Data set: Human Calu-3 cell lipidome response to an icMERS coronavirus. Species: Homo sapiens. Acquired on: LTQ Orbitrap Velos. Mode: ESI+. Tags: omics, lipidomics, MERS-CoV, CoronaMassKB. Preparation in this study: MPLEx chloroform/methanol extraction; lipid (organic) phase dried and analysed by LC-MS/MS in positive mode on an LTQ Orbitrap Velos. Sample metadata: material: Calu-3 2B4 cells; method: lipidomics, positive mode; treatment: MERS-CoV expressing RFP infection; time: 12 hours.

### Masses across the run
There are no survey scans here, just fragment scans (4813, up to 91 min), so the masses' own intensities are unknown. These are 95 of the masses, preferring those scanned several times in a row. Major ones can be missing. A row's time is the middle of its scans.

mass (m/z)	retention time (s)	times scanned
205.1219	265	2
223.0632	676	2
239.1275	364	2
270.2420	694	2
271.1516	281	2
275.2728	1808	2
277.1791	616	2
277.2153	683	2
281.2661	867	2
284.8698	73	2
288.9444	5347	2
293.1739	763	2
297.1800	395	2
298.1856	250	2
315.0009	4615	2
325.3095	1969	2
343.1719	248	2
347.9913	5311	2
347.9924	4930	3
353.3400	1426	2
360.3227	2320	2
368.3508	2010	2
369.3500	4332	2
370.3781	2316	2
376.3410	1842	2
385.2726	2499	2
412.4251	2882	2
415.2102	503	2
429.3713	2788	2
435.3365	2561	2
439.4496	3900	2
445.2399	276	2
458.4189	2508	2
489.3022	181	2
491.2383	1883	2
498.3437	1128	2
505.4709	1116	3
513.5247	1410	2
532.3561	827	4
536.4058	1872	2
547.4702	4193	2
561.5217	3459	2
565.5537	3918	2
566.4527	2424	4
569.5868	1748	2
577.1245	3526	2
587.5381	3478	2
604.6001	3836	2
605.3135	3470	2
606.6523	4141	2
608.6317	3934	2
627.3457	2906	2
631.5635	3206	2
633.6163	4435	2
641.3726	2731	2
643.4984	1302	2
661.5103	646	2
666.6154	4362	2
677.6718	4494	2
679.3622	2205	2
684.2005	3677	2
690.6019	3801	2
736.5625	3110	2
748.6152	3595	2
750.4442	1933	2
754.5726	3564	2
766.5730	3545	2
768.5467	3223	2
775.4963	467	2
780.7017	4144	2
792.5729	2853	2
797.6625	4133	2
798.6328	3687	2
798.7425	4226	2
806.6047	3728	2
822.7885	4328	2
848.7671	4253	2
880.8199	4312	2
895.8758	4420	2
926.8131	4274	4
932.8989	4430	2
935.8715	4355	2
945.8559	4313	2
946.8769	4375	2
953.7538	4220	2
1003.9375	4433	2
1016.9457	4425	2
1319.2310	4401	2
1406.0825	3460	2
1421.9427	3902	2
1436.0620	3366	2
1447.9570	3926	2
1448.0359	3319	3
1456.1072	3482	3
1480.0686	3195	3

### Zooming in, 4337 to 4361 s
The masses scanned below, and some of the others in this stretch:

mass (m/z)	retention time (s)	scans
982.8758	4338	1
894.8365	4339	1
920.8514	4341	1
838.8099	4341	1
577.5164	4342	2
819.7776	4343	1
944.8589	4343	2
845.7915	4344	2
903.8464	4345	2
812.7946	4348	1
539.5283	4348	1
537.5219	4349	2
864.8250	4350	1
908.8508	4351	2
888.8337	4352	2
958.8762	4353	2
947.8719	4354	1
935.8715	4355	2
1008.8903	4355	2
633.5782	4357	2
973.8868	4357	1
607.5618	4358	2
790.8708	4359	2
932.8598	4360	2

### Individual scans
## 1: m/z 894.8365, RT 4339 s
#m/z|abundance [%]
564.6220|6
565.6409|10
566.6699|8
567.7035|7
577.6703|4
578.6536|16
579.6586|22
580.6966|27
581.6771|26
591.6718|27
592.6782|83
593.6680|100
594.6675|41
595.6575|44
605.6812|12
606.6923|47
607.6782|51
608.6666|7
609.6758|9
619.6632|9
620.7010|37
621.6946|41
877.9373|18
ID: Tentative composition C56H110NO6+. The selected precursor is its M+2 isotope peak.

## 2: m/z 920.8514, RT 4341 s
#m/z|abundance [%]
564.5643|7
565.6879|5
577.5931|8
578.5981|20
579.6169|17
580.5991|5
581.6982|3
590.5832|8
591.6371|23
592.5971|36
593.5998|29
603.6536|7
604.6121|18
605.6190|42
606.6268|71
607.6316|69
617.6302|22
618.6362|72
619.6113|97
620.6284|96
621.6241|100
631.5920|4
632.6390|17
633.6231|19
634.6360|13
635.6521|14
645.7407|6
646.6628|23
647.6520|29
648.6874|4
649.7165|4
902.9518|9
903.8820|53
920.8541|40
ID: Tentative composition C58H112NO6+. The selected precursor is its M+2 isotope peak.

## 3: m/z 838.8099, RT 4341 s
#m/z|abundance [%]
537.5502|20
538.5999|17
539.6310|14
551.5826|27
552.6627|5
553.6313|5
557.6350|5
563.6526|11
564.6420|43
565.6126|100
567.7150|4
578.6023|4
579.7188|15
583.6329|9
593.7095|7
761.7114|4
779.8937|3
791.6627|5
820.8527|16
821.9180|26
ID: Tentative composition C53H106NO5+. The selected precursor is its M+2 isotope peak.

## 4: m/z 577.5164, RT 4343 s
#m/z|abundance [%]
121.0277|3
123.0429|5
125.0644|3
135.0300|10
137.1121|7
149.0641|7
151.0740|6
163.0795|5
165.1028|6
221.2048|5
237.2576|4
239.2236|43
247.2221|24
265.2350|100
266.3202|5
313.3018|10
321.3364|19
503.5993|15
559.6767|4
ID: Composition C37H69O4+; not identified further. This scan alone may not settle the call. Much of the strong signal is not assigned to this ion.

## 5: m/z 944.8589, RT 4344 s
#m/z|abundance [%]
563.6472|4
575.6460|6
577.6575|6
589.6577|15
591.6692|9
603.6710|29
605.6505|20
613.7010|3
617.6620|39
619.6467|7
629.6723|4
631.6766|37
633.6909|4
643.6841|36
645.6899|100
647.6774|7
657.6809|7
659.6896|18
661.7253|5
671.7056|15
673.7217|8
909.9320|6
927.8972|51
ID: Peaks explained: 673.7217 C47H93O+, 671.7056 C47H91O+, 661.7253 C46H93O+, 645.6899 C45H89O+, 631.6766 C44H87O+, 617.6620 C43H85O+. Composition C60H114NO6+; not identified further. (p = 0.91)

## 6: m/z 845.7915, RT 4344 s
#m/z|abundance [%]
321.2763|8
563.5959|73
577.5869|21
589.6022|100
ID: Tentative composition C55H105O5+. This scan alone may not settle the call.

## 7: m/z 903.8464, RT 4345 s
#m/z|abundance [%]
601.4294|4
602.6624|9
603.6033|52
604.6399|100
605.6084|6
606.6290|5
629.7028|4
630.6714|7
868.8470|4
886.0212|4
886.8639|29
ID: Tentative composition C57H111N2O5+. This ion alone may not settle the call. (p = 0.53)

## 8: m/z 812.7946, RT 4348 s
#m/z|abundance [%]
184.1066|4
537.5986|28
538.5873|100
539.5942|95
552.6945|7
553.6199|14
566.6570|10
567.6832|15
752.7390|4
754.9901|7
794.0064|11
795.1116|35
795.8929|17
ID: Tentative composition C51H104NO5+. The selected precursor is its M+2 isotope peak.

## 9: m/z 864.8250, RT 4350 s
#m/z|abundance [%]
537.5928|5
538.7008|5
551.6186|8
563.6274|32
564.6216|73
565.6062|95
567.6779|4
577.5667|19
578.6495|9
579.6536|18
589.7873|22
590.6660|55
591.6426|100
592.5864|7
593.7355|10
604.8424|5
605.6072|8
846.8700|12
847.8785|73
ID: Tentative composition C55H108NO5+. The selected precursor is its M+2 isotope peak.

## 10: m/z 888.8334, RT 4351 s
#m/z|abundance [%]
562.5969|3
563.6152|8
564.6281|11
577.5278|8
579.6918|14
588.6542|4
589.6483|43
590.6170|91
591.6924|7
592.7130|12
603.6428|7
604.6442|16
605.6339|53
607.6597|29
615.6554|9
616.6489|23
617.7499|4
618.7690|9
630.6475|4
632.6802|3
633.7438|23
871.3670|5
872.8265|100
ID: Tentative composition C57H110NO5+. This scan alone may not settle the call.

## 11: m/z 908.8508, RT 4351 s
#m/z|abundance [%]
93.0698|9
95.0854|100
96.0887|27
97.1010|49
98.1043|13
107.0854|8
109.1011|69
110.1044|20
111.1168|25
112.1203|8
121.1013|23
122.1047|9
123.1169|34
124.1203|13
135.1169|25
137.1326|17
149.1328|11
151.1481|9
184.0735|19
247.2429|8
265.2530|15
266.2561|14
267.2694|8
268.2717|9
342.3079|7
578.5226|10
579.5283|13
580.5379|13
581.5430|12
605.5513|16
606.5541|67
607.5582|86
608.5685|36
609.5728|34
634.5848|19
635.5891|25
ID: Tentative composition C57H112NO6+.

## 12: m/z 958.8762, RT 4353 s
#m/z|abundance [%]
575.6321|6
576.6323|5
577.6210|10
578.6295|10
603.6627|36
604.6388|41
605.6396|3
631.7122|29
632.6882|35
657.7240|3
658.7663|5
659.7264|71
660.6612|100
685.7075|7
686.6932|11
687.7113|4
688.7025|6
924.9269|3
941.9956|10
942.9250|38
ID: Tentative composition C61H116NO6+.

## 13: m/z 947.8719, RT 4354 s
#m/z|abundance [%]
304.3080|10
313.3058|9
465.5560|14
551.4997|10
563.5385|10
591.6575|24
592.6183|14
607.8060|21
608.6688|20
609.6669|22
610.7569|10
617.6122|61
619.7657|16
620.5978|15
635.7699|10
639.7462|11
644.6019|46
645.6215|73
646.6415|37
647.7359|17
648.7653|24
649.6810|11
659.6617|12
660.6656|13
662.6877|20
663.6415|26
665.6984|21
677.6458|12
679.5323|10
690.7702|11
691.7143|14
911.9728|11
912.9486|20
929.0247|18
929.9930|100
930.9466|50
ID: Tentative composition C59H115N2O6+. This ion alone may not settle the call.

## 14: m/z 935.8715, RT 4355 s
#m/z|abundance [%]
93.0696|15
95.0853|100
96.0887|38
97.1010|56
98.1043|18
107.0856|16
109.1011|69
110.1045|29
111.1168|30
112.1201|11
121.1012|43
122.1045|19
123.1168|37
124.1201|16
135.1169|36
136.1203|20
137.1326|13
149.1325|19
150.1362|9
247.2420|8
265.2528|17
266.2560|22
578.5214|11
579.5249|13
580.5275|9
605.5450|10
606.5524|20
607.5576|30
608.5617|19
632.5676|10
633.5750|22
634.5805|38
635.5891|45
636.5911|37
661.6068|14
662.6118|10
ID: Fragments: 109.1011 C8H13+, 95.0853 C7H11+. Formula only (level 4): C58H111NO6, [M+NH4]+.

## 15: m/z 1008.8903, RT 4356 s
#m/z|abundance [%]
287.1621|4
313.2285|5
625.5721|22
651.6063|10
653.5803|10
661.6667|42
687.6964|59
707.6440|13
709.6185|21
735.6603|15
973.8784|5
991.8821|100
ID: Assigned ions: 661.6667 C48H85+, 651.6063 C45H79O2+. Tentative composition C65H118NO6+.

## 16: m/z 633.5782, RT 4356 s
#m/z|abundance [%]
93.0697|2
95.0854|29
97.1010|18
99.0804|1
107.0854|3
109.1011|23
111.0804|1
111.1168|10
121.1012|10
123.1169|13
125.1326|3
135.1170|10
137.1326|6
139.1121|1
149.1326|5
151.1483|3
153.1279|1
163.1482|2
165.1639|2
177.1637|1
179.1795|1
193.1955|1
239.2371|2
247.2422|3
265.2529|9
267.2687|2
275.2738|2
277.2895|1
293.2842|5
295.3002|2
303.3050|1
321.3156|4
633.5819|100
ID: Assigned ions: 109.1011 C8H13+, 97.1010 C7H13+, 95.0854 C7H11+. Tentative composition C41H77O4+. (p = 0.81)

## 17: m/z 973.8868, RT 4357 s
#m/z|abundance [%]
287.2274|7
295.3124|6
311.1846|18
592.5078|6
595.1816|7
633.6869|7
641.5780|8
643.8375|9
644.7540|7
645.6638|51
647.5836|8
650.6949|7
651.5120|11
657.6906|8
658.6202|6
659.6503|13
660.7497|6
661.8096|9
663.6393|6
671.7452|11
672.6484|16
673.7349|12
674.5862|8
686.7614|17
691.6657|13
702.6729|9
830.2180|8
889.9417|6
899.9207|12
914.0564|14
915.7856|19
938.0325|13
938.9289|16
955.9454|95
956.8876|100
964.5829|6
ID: Tentative composition C61H117N2O6+. This ion alone may not settle the call.

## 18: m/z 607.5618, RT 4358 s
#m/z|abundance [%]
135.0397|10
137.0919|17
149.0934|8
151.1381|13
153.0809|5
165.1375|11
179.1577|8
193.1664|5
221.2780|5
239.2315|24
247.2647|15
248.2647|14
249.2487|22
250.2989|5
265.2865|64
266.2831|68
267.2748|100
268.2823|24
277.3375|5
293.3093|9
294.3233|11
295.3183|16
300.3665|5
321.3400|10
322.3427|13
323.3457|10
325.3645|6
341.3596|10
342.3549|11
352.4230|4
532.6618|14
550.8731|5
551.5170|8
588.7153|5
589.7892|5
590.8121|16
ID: Composition C39H75O4+; not identified further. This scan alone may not settle the call.

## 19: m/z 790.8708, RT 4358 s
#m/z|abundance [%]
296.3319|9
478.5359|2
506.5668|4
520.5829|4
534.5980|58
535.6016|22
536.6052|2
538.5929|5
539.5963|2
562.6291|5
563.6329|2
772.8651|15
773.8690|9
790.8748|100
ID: Fragment formulas: 772.8651 C54H110N+, 538.5929 C36H76NO+, 534.5980 C37H76N+, 296.3319 C20H42N+. [M+H]+ of C54H111NO; a weak lead is N,N-dioctadecyloctadecan-1-amine oxide, CCCCCCCCCCCCCCCCCC[N+]([O-])(CCCCCCCCCCCCCCCCCC)CCCCCCCCCCCCCCCCCC or something close to it. (p = 0.60)

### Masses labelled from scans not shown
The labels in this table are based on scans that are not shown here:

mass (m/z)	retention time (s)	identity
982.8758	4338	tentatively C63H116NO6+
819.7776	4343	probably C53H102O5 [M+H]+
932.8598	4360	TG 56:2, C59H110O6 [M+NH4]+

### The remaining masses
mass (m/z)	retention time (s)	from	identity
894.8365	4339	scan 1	perhaps an isotope peak of C56H110NO6+
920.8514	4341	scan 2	perhaps an isotope peak of C58H112NO6+
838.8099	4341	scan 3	perhaps an isotope peak of C53H106NO5+
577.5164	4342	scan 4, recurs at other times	probably C37H69O4+ (the spectrum may be mixed) (perhaps background, or a peak's tail)
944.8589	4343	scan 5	C60H114NO6+
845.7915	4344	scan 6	tentatively C55H105O5+
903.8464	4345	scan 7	tentatively C57H111N2O5+
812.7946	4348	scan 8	perhaps an isotope peak of C51H104NO5+
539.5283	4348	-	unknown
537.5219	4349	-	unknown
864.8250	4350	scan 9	perhaps an isotope peak of C55H108NO5+
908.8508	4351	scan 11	perhaps an isotope peak of C57H112NO6+
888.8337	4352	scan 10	tentatively C57H110NO5+
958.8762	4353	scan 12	tentatively C61H116NO6+
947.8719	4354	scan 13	tentatively C59H115N2O6+
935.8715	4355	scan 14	probably C58H111NO6 [M+NH4]+
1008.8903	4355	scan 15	tentatively C65H118NO6+
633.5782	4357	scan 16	tentatively C41H77O4+
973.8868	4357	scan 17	tentatively C61H117N2O6+
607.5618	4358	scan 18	probably C39H75O4+
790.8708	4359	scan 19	tentatively N,N-dioctadecyloctadecan-1-amine oxide or an isomer, C54H111NO [M+H]+, usually a lab contaminant